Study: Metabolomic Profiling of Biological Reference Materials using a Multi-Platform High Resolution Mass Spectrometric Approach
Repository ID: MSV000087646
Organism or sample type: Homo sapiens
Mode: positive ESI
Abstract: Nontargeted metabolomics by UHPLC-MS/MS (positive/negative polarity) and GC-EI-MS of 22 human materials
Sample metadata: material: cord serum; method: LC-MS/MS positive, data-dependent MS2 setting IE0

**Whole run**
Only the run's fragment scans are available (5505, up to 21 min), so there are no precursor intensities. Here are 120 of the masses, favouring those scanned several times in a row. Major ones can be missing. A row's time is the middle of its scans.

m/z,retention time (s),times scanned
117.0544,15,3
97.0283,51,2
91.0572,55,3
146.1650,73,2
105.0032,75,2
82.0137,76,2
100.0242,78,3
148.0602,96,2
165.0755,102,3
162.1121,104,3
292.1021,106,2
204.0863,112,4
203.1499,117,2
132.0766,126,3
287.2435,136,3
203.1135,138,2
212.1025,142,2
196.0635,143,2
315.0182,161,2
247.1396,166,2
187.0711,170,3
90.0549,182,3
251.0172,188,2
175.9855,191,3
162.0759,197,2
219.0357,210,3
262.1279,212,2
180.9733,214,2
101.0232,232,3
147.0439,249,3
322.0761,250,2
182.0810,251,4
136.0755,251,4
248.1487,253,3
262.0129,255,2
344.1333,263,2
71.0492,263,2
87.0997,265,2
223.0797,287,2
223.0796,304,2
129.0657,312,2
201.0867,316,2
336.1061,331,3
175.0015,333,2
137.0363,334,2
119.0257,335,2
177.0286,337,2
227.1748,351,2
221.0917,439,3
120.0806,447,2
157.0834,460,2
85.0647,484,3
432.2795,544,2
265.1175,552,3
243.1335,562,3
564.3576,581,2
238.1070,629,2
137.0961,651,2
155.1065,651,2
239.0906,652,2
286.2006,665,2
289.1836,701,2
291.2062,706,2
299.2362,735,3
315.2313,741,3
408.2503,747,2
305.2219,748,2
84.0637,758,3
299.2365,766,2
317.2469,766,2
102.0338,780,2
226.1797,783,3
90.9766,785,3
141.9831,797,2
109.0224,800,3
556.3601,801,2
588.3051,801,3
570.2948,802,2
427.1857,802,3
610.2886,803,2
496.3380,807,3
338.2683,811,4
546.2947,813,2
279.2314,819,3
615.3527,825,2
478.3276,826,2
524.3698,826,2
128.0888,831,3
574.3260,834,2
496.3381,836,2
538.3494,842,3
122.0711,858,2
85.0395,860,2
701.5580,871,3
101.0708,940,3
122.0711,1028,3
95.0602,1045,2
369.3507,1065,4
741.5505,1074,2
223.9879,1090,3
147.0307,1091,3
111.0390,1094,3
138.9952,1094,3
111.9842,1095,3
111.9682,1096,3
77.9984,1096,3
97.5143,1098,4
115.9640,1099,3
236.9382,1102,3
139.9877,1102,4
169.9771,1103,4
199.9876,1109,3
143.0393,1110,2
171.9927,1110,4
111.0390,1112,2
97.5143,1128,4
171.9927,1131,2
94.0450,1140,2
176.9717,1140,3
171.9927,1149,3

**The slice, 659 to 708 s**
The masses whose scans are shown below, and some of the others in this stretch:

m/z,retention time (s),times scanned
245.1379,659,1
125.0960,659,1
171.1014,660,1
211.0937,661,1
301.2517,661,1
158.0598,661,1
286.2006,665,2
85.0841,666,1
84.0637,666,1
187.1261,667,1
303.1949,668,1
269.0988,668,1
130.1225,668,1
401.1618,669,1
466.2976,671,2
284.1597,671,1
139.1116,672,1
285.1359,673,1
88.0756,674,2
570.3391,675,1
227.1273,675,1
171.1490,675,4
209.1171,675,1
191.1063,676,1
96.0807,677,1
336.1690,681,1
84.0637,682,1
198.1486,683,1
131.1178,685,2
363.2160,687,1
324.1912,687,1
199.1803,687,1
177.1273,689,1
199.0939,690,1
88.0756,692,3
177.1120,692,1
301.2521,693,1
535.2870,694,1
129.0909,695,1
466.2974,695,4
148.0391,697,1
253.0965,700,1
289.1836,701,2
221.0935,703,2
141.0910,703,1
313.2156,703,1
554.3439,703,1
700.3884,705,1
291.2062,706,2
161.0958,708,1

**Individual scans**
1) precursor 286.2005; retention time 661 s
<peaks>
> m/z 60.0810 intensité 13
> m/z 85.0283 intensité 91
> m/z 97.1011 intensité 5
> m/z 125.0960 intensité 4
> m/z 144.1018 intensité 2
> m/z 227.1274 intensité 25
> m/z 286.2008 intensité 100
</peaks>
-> Ion formula C15H28NO4+; adduct and structure open. Confidence 1.00. Class: Fatty Acyls.
Peak assignments: m/z 60.0810 C3H10N+ | m/z 85.0283 C4H5O2+ | m/z 97.1011 C7H13+ | m/z 125.0960 C8H13O+ | m/z 227.1274 C12H19O4+ loss of C3H9N | m/z 286.2008 C15H28NO4+ (precursor)

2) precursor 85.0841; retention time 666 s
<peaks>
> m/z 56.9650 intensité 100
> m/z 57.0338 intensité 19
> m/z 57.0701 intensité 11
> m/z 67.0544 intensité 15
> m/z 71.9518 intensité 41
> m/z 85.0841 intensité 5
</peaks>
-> Ion formula C5H10N+; adduct and structure open. The selected precursor is its M+1 isotope peak.

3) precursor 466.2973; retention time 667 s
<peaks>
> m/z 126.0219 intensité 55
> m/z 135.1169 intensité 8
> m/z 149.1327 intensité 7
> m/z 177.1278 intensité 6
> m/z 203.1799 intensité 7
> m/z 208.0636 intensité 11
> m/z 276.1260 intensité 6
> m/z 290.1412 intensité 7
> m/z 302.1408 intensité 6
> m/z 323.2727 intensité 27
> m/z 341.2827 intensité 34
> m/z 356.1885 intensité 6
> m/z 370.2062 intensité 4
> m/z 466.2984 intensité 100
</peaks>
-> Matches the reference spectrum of Taurolithocholic acid. Formula C26H45NO5S, ion [M+H-H2O]+, structure CC(CCC(=O)NCCS(=O)(=O)O)C1CCC2C3CCC4CC(O)CCC4(C)C3CCC12C. Stereochemistry is not determined. Belongs to Steroids and steroid derivatives.
Peak assignments: m/z 126.0219 C2H8NO3S+ | m/z 135.1169 C10H15+ | m/z 149.1327 C11H17+ | m/z 177.1278 C12H17O+ | m/z 203.1799 C15H23+ | m/z 208.0636 C7H14NO4S+ from *C(C)CCC(=O)NCCS(=O)(=O)O | m/z 276.1260 C12H22NO4S+ | m/z 290.1412 C13H24NO4S+ | m/z 302.1408 C14H24NO4S+ | m/z 323.2727 C24H35+ | m/z 341.2827 C24H37O+ | m/z 466.2984 C26H44NO4S+ (precursor)

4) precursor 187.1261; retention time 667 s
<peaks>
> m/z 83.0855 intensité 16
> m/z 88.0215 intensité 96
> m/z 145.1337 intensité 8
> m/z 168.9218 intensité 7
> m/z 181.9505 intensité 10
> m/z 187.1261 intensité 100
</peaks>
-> C9H19N2S+; most likely C9H18N2S as [M+H]+. No structure assigned. Confidence 0.92.
Candidates for C9H18N2S [M+H]+, with the chance of each: 3-butyl-2,3,6,7-tetrahydro-1,4-thiazepin-5-amine, CCCCC1CSCCC(N)=N1: 5% | N,4-diethyl-4-methyl-1,3-thiazinan-2-imine, CCN=C1NC(C)(CC)CCS1: 5% | CSCC(N)=NC1CCCCC1 (in silico): 3% | other: 87%
Peak assignments: m/z 83.0855 C6H11+ | m/z 88.0215 C3H6NS+ loss of C6H13N | m/z 187.1261 C9H19N2S+ (precursor)

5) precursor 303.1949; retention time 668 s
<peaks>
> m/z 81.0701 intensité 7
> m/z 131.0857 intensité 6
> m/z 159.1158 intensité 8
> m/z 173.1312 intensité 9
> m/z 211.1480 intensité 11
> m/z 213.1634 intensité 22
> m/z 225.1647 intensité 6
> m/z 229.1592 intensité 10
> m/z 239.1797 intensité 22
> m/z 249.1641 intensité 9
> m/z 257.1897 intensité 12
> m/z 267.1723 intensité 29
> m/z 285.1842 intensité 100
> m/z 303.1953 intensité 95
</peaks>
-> Ion formula C19H27O3+; adduct and structure open. Confidence 1.00. Class: Steroids and steroid derivatives.
Peak assignments: m/z 81.0701 C6H9+ | m/z 131.0857 C10H11+ | m/z 159.1158 C12H15+ | m/z 211.1480 C16H19+ loss of C3H8O3 | m/z 213.1634 C16H21+ loss of C3H6O3 | m/z 229.1592 C16H21O+ loss of C3H6O2 | m/z 239.1797 C18H23+ loss of CH2O2 + H2O | m/z 249.1641 C19H21+ loss of 3 H2O | m/z 257.1897 C18H25O+ loss of CH2O2 | m/z 285.1842 C19H25O2+ loss of H2O | m/z 303.1953 C19H27O3+ (precursor)

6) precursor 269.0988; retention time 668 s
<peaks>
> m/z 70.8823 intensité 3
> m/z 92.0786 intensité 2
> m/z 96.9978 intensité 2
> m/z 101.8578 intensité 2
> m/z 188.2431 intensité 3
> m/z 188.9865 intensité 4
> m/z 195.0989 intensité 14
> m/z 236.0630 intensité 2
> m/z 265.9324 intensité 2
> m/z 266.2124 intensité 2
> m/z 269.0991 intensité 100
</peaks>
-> Best ion formula, uncertain: C11H18NaO6+. This scan alone may not settle the call.

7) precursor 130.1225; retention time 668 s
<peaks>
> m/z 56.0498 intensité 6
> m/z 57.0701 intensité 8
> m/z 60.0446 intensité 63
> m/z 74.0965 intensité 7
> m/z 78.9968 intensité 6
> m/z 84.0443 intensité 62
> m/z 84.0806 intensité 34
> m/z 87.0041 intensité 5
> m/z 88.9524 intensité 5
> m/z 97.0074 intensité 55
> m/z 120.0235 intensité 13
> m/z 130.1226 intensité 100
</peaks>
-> C7H16NO+; most likely C7H15NO as [M+H]+. No structure assigned.

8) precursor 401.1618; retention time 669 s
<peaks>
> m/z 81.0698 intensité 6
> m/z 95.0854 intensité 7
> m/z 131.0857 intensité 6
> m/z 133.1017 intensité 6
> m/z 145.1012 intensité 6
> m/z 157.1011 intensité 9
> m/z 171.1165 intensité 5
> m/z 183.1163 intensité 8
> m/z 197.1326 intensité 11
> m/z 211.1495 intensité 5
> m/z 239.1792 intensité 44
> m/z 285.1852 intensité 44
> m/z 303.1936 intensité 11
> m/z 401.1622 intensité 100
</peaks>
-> By mass alone: 171.1165 C13H15+, 157.1011 C12H13+, 145.1012 C11H13+, 131.0857 C10H11+, 95.0854 C7H11+, 81.0698 C6H9+. Formula candidates: C21H26N2O4P+, score 0.15.

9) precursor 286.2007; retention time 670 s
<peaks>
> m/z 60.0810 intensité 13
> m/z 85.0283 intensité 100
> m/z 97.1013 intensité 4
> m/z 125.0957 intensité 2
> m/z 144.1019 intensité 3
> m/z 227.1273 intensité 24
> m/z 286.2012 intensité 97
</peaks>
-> acylcarnitine; CAR 8:1; C15H27NO4; [M+H]+. Double-bond position and branching are not determined.
Peak assignments: m/z 60.0810 C3H10N+ | m/z 85.0283 C4H5O2+ | m/z 97.1013 C7H13+ | m/z 227.1273 C12H19O4+ loss of C3H9N | m/z 286.2012 C15H28NO4+ (precursor)

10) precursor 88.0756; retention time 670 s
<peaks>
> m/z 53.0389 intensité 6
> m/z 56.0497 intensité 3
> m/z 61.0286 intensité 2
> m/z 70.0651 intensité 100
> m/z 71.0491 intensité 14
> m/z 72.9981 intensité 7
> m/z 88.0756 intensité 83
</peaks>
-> Ion formula C4H10NO+; adduct and structure open. Confidence 1.00.
Peak assignments: m/z 53.0389 C4H5+ loss of H2O + NH3 | m/z 70.0651 C4H8N+ loss of H2O | m/z 71.0491 C4H7O+ loss of NH3 | m/z 88.0756 C4H10NO+ (precursor)

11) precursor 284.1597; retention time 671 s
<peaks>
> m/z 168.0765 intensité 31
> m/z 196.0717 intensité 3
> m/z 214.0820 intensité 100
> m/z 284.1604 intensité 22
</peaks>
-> Formula candidates: C13H22N3O4+, score 0.89. If right, neutral C13H21N3O4, [M+H]+. Under C13H22N3O4+: peaks explained: 214.0820 C8H12N3O4+, 168.0765 C7H10N3O2+.

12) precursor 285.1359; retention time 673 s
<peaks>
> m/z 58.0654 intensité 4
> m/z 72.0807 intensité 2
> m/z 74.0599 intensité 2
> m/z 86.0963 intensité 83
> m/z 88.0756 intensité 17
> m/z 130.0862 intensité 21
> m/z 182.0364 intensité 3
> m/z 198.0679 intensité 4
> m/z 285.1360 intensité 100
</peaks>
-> Formula candidates: C14H22ClN2O2+, score 0.64; C13H22N2O3P+, score 0.21. If right, neutral C14H21ClN2O2, [M+H]+. Under C14H22ClN2O2+: assigned ions: 198.0679 C10H13ClNO+, 130.0862 C6H12NO2+, 88.0756 C4H10NO+, 86.0963 C5H12N+, 58.0654 C3H8N+.

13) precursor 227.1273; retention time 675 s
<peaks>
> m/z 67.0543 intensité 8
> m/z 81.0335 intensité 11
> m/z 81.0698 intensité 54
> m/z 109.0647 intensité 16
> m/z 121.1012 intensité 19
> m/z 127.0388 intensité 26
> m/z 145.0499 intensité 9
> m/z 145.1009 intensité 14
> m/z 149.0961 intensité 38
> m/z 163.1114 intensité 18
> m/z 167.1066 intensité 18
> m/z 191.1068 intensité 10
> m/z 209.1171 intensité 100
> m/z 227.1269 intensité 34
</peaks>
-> C12H19O4+; most likely C12H18O4 as [M+H]+. No structure assigned. Confidence 0.82.
Peak assignments: m/z 67.0543 C5H7+ | m/z 81.0335 C5H5O+ | m/z 81.0698 C6H9+ | m/z 109.0647 C7H9O+ | m/z 121.1012 C9H13+ | m/z 127.0388 C6H7O3+ | m/z 145.0499 C6H9O4+ loss of C6H10 | m/z 145.1009 C11H13+ | m/z 149.0961 C10H13O+ loss of C2H6O3 | m/z 163.1114 C11H15O+ loss of CH2O2 + H2O | m/z 167.1066 C10H15O2+ loss of C2H4O2 | m/z 191.1068 C12H15O2+ loss of 2 H2O | m/z 209.1171 C12H17O3+ loss of H2O | m/z 227.1269 C12H19O4+ (precursor)

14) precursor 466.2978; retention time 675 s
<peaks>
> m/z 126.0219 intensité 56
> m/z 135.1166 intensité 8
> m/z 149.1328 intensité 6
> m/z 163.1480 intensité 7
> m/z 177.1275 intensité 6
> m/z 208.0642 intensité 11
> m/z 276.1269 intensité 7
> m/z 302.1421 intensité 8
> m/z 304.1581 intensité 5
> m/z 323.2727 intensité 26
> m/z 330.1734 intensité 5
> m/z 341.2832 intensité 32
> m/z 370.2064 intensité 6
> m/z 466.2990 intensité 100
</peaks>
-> [M+H-H2O]+ of Taurolithocholic acid (C26H45NO5S); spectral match. CC(CCC(=O)NCCS(=O)(=O)O)C1CCC2C3CCC4CC(O)CCC4(C)C3CCC12C A positional isomer or stereoisomer could give the same spectrum. (Steroids and steroid derivatives).
Peak assignments: m/z 126.0219 C2H8NO3S+ | m/z 135.1166 C10H15+ | m/z 149.1328 C11H17+ | m/z 163.1480 C12H19+ | m/z 177.1275 C12H17O+ | m/z 208.0642 C7H14NO4S+ from *C(C)CCC(=O)NCCS(=O)(=O)O | m/z 276.1269 C12H22NO4S+ | m/z 302.1421 C14H24NO4S+ | m/z 323.2727 C24H35+ | m/z 341.2832 C24H37O+ | m/z 466.2990 C26H44NO4S+ (precursor)

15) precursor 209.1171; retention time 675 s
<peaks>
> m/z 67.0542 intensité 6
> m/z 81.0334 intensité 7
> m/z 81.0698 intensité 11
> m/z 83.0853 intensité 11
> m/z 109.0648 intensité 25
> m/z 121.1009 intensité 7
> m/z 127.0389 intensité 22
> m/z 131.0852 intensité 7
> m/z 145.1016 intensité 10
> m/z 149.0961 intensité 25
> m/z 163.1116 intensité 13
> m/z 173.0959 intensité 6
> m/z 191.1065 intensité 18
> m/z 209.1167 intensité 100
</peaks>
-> Comes out with scan 13, and the two masses fit one molecule, C12H18O4, as [M+H]+ there and [M+H-H2O]+ here. So this ion is probably C12H17O3+.
Peak assignments: m/z 67.0542 C5H7+ | m/z 81.0334 C5H5O+ | m/z 81.0698 C6H9+ | m/z 83.0853 C6H11+ | m/z 109.0648 C7H9O+ | m/z 121.1009 C9H13+ loss of C3H4O3 | m/z 127.0389 C6H7O3+ loss of C6H10 | m/z 131.0852 C10H11+ loss of C2H6O3 | m/z 145.1016 C11H13+ loss of CH2O2 + H2O | m/z 149.0961 C10H13O+ loss of C2H4O2 | m/z 163.1116 C11H15O+ loss of CH2O2 | m/z 173.0959 C12H13O+ loss of 2 H2O | m/z 191.1065 C12H15O2+ loss of H2O | m/z 209.1167 C12H17O3+ (precursor)

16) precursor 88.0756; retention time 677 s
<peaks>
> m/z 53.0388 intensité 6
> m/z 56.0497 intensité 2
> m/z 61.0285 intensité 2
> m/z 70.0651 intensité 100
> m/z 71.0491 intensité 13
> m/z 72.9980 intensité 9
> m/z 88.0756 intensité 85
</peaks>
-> Ion formula C4H10NO+; adduct and structure open. Possibly formed in the source. Confidence 1.00.
Peak assignments: m/z 53.0388 C4H5+ loss of H2O + NH3 | m/z 70.0651 C4H8N+ loss of H2O | m/z 71.0491 C4H7O+ loss of NH3 | m/z 88.0756 C4H10NO+ (precursor)

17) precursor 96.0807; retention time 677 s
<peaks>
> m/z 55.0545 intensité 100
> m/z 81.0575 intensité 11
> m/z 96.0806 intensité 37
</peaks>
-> Ion formula C6H10N+; adduct and structure open. Confidence 0.98.
Peak assignments: m/z 55.0545 C4H7+ loss of C2H3N | m/z 96.0806 C6H10N+ (precursor)

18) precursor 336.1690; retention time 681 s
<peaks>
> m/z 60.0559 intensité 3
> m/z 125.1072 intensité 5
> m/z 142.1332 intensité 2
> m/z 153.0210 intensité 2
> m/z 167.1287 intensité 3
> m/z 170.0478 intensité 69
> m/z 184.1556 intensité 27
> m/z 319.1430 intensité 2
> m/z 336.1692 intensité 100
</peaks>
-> Formula candidates: C12H26N5O4S+, score 0.61. If right, neutral C12H25N5O4S, [M+H]+. Under C12H26N5O4S+: peaks explained: 184.1556 C8H18N5+, 170.0478 C4H12NO4S+, 167.1287 C8H15N4+, 125.1072 C7H13N2+.

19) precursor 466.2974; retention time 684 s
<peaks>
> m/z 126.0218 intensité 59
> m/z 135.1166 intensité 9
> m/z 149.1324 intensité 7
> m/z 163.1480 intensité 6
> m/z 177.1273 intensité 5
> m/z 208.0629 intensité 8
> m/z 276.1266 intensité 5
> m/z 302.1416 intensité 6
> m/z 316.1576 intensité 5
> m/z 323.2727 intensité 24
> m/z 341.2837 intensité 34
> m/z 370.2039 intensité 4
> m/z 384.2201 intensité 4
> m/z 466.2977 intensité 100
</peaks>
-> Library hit: Taurolithocholic acid; C26H45NO5S; [M+H-H2O]+; CC(CCC(=O)NCCS(=O)(=O)O)C1CCC2C3CCC4CC(O)CCC4(C)C3CCC12C. Class: Lipids and lipid-like molecules / Steroids and steroid derivatives.
Peak assignments: m/z 126.0218 C2H8NO3S+ | m/z 135.1166 C10H15+ | m/z 149.1324 C11H17+ | m/z 163.1480 C12H19+ | m/z 177.1273 C12H17O+ | m/z 208.0629 C7H14NO4S+ from *C(C)CCC(=O)NCCS(=O)(=O)O | m/z 276.1266 C12H22NO4S+ | m/z 302.1416 C14H24NO4S+ | m/z 316.1576 C15H26NO4S+ | m/z 323.2727 C24H35+ | m/z 341.2837 C24H37O+ | m/z 370.2039 C19H32NO4S+ loss of C7H12 | m/z 384.2201 C20H34NO4S+ loss of C6H10 | m/z 466.2977 C26H44NO4S+ (precursor)

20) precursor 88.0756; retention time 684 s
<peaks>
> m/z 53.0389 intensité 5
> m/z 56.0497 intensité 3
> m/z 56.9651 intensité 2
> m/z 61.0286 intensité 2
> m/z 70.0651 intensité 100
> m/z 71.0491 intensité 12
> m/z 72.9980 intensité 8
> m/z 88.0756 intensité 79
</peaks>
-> Ion formula C4H10NO+; adduct and structure open. Possibly formed in the source. Confidence 1.00.
Peak assignments: m/z 53.0389 C4H5+ loss of H2O + NH3 | m/z 70.0651 C4H8N+ loss of H2O | m/z 71.0491 C4H7O+ loss of NH3 | m/z 88.0756 C4H10NO+ (precursor)

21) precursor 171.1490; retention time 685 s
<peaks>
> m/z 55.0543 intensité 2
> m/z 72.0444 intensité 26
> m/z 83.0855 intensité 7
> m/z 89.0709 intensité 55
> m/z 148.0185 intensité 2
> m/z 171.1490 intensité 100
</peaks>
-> C9H19N2O+; most likely C9H18N2O as [M+H]+. No structure assigned. Confidence 0.90.
Candidates for C9H18N2O [M+H]+, with the chance of each: 3-Cyclohexyl-1,1-dimethylurea, CN(C)C(=O)NC1CCCCC1: 28% | other: 72%
Peak assignments: m/z 72.0444 C3H6NO+ loss of C6H13N | m/z 83.0855 C6H11+ loss of C3H8N2O | m/z 89.0709 C3H9N2O+ loss of C6H10 | m/z 171.1490 C9H19N2O+ (precursor)

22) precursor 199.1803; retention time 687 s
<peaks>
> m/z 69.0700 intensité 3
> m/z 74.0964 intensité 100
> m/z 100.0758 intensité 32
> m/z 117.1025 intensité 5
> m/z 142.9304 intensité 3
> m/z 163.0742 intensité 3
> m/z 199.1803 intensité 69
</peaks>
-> C11H23N2O+; most likely C11H22N2O as [M+H]+. No structure assigned. Confidence 0.95. Class: Organic carbonic acids and derivatives.
Candidates for C11H22N2O [M+H]+, with the chance of each: 3-cyclohexyl-1,1-diethylurea, CCN(CC)C(=O)NC1CCCCC1: 20% | other: 80%
Peak assignments: m/z 74.0964 C4H12N+ | m/z 100.0758 C5H10NO+ loss of C6H13N | m/z 117.1025 C5H13N2O+ loss of C6H10 | m/z 199.1803 C11H23N2O+ (precursor)

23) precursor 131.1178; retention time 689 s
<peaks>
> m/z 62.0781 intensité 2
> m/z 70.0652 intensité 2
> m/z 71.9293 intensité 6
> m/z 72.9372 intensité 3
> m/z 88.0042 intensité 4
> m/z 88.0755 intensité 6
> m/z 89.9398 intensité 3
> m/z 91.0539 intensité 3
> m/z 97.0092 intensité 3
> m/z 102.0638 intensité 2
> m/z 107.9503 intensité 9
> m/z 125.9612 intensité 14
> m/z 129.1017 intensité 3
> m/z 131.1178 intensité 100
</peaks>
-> Ion formula C6H15N2O+; adduct and structure open.

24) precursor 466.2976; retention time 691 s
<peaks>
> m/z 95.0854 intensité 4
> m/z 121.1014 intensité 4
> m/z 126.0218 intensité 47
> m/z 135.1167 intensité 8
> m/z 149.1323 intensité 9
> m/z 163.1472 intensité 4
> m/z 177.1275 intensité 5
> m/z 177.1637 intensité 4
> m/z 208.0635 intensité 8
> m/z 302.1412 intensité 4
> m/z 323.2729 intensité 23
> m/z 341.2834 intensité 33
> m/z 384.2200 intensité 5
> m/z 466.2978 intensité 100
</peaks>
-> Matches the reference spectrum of Taurolithocholic acid. Formula C26H45NO5S, ion [M+H-H2O]+, structure CC(CCC(=O)NCCS(=O)(=O)O)C1CCC2C3CCC4CC(O)CCC4(C)C3CCC12C. Isomers are not excluded. (Lipids and lipid-like molecules > Steroids and steroid derivatives).
Peak assignments: m/z 95.0854 C7H11+ | m/z 121.1014 C9H13+ | m/z 126.0218 C2H8NO3S+ | m/z 135.1167 C10H15+ | m/z 149.1323 C11H17+ | m/z 163.1472 C12H19+ | m/z 177.1275 C12H17O+ | m/z 208.0635 C7H14NO4S+ from *C(C)CCC(=O)NCCS(=O)(=O)O | m/z 302.1412 C14H24NO4S+ | m/z 323.2729 C24H35+ | m/z 341.2834 C24H37O+ | m/z 384.2200 C20H34NO4S+ loss of C6H10 | m/z 466.2978 C26H44NO4S+ (precursor)

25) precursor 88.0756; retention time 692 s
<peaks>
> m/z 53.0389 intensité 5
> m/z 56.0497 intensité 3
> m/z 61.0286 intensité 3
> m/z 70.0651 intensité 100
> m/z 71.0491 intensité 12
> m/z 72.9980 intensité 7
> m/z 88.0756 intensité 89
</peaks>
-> Ion formula C4H10NO+; adduct and structure open. Possibly formed in the source. Confidence 1.00.
Peak assignments: m/z 53.0389 C4H5+ loss of H2O + NH3 | m/z 70.0651 C4H8N+ loss of H2O | m/z 71.0491 C4H7O+ loss of NH3 | m/z 88.0756 C4H10NO+ (precursor)

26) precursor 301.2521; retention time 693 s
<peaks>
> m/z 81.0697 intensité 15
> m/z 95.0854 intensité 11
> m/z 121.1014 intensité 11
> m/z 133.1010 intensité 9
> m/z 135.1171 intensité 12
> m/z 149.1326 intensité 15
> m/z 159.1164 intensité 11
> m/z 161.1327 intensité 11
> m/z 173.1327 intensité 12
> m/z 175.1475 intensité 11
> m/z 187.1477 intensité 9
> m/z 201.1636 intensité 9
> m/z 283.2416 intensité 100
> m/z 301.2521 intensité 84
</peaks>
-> Ion formula C21H33O+; adduct and structure open. Confidence 1.00. Class: Steroids and steroid derivatives.
Peak assignments: m/z 81.0697 C6H9+ | m/z 95.0854 C7H11+ | m/z 121.1014 C9H13+ | m/z 133.1010 C10H13+ | m/z 135.1171 C10H15+ | m/z 149.1326 C11H17+ | m/z 159.1164 C12H15+ | m/z 161.1327 C12H17+ | m/z 173.1327 C13H17+ | m/z 175.1475 C13H19+ | m/z 187.1477 C14H19+ | m/z 201.1636 C15H21+ | m/z 283.2416 C21H31+ loss of H2O | m/z 301.2521 C21H33O+ (precursor)

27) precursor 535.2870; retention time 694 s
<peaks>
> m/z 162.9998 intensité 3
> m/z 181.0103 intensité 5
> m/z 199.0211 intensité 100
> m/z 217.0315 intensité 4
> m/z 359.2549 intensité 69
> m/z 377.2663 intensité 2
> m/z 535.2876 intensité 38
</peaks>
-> C27H44NaO9+; most likely C27H44O9 as [M+Na]+. No structure assigned. Confidence 1.00. Class: Steroids and steroid derivatives.
Candidates for C27H44O9 [M+Na]+, with the chance of each: Pregnanetriol 3a-O-b-glucuronide, CC(O)C1(O)CCC2C3CCC4CC(OC5OC(C(=O)O)C(O)C(O)C5O)CCC4(C)C3CCC21C: 12% | CC(O)C1CCC2C3CC(O)C4CC(OC5OC(C(=O)O)C(O)C(O)C5O)CCC4(C)C3CCC12C: 12% | CC(O)C1CCC2C3CC(OC4OC(C(=O)O)C(O)C(O)C4O)C4CC(O)CCC4(C)C3CCC12C: 7% | CC(OC1OC(C(=O)O)C(O)C(O)C1O)C1CCC2C3CC(O)C4CC(O)CCC4(C)C3CCC12C: 3% | other: 66%
Peak assignments: m/z 181.0103 C6H6NaO5+ | m/z 199.0211 C6H8NaO6+ | m/z 359.2549 C21H36NaO3+ | m/z 535.2876 C27H44NaO9+ (precursor)

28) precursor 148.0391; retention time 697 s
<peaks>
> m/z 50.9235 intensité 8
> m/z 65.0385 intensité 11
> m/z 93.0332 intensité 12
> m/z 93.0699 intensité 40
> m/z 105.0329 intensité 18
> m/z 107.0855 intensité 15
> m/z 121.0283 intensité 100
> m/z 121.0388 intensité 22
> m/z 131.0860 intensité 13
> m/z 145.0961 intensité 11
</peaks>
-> Ion formula C8H6NO2+; adduct and structure open. Confidence 1.00.
Peak assignments: m/z 65.0385 C5H5+ loss of C3HNO2 | m/z 93.0332 C6H5O+ loss of C2HNO | m/z 105.0329 C7H5O+ loss of HNCO | m/z 121.0283 C7H5O2+ loss of HCN

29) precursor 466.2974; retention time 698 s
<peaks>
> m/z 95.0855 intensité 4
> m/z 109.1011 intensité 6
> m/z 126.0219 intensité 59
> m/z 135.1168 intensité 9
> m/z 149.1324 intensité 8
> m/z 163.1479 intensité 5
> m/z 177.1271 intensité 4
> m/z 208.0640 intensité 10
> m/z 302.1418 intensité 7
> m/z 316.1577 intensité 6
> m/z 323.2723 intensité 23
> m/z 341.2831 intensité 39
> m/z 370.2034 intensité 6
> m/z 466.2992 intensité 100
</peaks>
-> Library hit: Taurolithocholic acid; C26H45NO5S; [M+H-H2O]+; CC(CCC(=O)NCCS(=O)(=O)O)C1CCC2C3CCC4CC(O)CCC4(C)C3CCC12C. Stereochemistry is not determined. (Steroids and steroid derivatives).
Peak assignments: m/z 95.0855 C7H11+ | m/z 109.1011 C8H13+ | m/z 126.0219 C2H8NO3S+ | m/z 135.1168 C10H15+ | m/z 149.1324 C11H17+ | m/z 163.1479 C12H19+ | m/z 177.1271 C12H17O+ | m/z 208.0640 C7H14NO4S+ from *C(C)CCC(=O)NCCS(=O)(=O)O | m/z 302.1418 C14H24NO4S+ | m/z 316.1577 C15H26NO4S+ | m/z 323.2723 C24H35+ | m/z 341.2831 C24H37O+ | m/z 370.2034 C19H32NO4S+ loss of C7H12 | m/z 466.2992 C26H44NO4S+ (precursor)

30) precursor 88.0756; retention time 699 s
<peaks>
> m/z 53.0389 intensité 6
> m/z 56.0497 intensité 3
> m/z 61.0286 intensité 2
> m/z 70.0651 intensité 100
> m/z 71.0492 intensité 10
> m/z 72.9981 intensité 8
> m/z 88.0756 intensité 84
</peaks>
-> C4H10NO+; most likely C4H9NO as [M+H]+. No structure assigned. Confidence 0.96.
Candidates for C4H9NO [M+H]+, with the chance of each: 3-iminobutan-2-ol, CC(=N)C(C)O: 10% | 4-iminobutan-2-ol, CC(O)CC=N: 8% | 4-iminobutan-1-ol, N=CCCCO: 5% | other: 77%
Peak assignments: m/z 53.0389 C4H5+ loss of H2O + NH3 | m/z 70.0651 C4H8N+ loss of H2O | m/z 71.0492 C4H7O+ loss of NH3 | m/z 88.0756 C4H10NO+ (precursor)

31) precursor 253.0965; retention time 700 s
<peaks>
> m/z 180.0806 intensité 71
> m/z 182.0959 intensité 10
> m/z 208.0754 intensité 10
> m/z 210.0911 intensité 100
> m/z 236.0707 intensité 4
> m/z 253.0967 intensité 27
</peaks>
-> [M+H]+ of Carbamazepine-10,11-epoxide (C15H12N2O2); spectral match. NC(=O)N1c2ccccc2C2OC2c2ccccc21.
Peak assignments: m/z 180.0806 C13H10N+ loss of C2H3NO2 | m/z 182.0959 C13H12N+ loss of C2HNO2 | m/z 208.0754 C14H10NO+ loss of CH3NO | m/z 210.0911 C14H12NO+ loss of HNCO | m/z 236.0707 C15H10NO2+ loss of NH3 | m/z 253.0967 C15H13N2O2+ (precursor)

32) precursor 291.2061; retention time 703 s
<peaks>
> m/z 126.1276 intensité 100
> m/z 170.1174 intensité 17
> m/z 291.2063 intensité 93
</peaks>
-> C17H27N2O2+; most likely C17H26N2O2 as [M+H]+. No structure assigned. Confidence 0.90.
Peak assignments: m/z 126.1276 C8H16N+ | m/z 170.1174 C9H16NO2+ | m/z 291.2063 C17H27N2O2+ (precursor)

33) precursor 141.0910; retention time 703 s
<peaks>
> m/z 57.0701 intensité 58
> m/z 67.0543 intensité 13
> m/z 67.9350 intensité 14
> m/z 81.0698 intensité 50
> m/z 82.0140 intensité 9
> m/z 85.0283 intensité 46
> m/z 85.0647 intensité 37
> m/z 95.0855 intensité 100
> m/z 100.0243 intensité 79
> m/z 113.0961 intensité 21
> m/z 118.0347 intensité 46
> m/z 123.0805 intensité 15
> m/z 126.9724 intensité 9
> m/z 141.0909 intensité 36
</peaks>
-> Ion formula C8H13O2+; adduct and structure open. Confidence 1.00.
Candidates for C8H14O3 [M+H-H2O]+, with the chance of each: 4-keto-n-caprylic acid, CCCCC(=O)CCC(=O)O: 32% | other: 68%
Peak assignments: m/z 57.0701 C4H9+ loss of C4H4O2 | m/z 67.0543 C5H7+ loss of C3H6O2 | m/z 81.0698 C6H9+ loss of C2H4O2 | m/z 85.0283 C4H5O2+ loss of C4H8 | m/z 85.0647 C5H9O+ loss of C3H4O | m/z 95.0855 C7H11+ loss of CH2O2 | m/z 113.0961 C7H13O+ loss of CO | m/z 123.0805 C8H11O+ loss of H2O | m/z 141.0909 C8H13O2+ (precursor)

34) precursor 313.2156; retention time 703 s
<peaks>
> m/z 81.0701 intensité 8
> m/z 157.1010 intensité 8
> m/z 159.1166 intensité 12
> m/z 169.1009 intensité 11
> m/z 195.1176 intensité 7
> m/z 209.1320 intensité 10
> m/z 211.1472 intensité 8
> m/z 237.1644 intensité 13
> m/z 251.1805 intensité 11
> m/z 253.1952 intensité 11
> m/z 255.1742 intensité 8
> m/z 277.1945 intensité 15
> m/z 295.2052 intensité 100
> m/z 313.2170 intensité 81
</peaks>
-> Ion formula C21H29O2+; adduct and structure open. Confidence 1.00.
Candidates for C21H28O2 [M+H]+, with the chance of each: CC(=O)C1CCC2C3=CC=C4CC(O)CCC4(C)C3=CCC12C: 20% | other: 80%
Peak assignments: m/z 81.0701 C6H9+ | m/z 157.1010 C12H13+ | m/z 159.1166 C12H15+ | m/z 169.1009 C13H13+ | m/z 195.1176 C15H15+ | m/z 209.1320 C16H17+ | m/z 211.1472 C16H19+ | m/z 237.1644 C18H21+ loss of C3H8O2 | m/z 253.1952 C19H25+ loss of C2H4O2 | m/z 255.1742 C18H23O+ loss of C3H6O | m/z 277.1945 C21H25+ loss of 2 H2O | m/z 295.2052 C21H27O+ loss of H2O | m/z 313.2170 C21H29O2+ (precursor)

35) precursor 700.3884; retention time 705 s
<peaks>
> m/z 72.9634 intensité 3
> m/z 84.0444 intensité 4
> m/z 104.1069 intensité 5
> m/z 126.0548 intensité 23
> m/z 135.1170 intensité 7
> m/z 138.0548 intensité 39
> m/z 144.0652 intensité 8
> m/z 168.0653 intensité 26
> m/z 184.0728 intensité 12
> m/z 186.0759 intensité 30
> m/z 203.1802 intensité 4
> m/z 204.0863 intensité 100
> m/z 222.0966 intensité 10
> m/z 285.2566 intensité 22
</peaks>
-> Ion formula C35H58NO13+; adduct and structure open. Confidence 0.92. Class: Steroids and steroid derivatives.
Peak assignments: m/z 84.0444 C4H6NO+ | m/z 104.1069 C5H14NO+ | m/z 126.0548 C6H8NO2+ | m/z 135.1170 C10H15+ | m/z 138.0548 C7H8NO2+ | m/z 144.0652 C6H10NO3+ | m/z 168.0653 C8H10NO3+ | m/z 186.0759 C8H12NO4+ | m/z 204.0863 C8H14NO5+ | m/z 222.0966 C8H16NO6+ | m/z 285.2566 C21H33+

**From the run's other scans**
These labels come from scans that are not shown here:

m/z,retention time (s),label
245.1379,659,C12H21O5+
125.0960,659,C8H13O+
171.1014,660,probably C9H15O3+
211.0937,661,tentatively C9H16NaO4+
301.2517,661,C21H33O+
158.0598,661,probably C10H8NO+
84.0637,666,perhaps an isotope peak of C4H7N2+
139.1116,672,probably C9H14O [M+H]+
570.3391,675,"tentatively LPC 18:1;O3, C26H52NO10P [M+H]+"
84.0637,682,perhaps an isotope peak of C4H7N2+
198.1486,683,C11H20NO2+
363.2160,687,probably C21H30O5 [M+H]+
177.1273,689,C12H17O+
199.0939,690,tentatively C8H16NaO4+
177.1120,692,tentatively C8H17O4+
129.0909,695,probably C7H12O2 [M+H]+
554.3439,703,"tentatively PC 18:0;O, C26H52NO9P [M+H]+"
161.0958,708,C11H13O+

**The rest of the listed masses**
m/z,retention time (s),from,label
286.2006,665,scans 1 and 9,"CAR 8:1, C15H27NO4 [M+H]+"
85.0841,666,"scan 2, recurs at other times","perhaps an isotope peak of C5H10N+ (perhaps background, or a peak's tail)"
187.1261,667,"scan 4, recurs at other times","probably C9H18N2S [M+H]+ (perhaps background, or a peak's tail)"
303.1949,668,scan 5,C19H27O3+
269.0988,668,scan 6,tentatively C11H18NaO6+
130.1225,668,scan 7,probably C7H15NO [M+H]+
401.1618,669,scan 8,unlabelled
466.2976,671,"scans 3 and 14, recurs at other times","putatively Taurolithocholic acid, C26H45NO5S [M+H-H2O]+ (perhaps background, or a peak's tail)"
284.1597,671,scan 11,unlabelled
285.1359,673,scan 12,unlabelled
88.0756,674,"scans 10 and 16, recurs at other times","C4H10NO+ (perhaps background, or a peak's tail)"
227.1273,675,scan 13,probably C12H18O4 [M+H]+
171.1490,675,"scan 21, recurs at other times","probably C9H18N2O [M+H]+ (perhaps background, or a peak's tail)"
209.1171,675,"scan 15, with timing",probably [M+H-H2O]+ of the molecule that gives 227.1273 (C12H18O4)
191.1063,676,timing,probably [M+H-2H2O]+ of the molecule that gives 227.1273 (C12H18O4)
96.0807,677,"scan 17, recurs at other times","C6H10N+ (perhaps background, or a peak's tail)"
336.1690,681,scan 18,unlabelled
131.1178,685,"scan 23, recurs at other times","probably C6H15N2O+ (perhaps background, or a peak's tail)"
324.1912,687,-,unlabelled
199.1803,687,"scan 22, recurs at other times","probably C11H22N2O [M+H]+ (perhaps background, or a peak's tail)"
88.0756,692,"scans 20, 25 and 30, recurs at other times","probably C4H9NO [M+H]+ (perhaps background, or a peak's tail)"
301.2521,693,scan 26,C21H33O+
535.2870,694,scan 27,probably C27H44O9 [M+Na]+
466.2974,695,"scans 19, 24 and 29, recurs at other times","putatively Taurolithocholic acid, C26H45NO5S [M+H-H2O]+ (perhaps background, or a peak's tail)"
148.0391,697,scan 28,C8H6NO2+
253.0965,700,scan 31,"putatively Carbamazepine-10,11-epoxide, C15H12N2O2 [M+H]+"
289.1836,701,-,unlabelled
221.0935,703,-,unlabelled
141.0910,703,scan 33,C8H13O2+
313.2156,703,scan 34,C21H29O2+
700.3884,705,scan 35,C35H58NO13+
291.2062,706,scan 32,probably C17H26N2O2 [M+H]+

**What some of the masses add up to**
- At 675 s, 3 masses probably come from one molecule, C12H18O4: 227.1273 [M+H]+, 209.1171 [M+H-H2O]+ and 191.1063 [M+H-2H2O]+.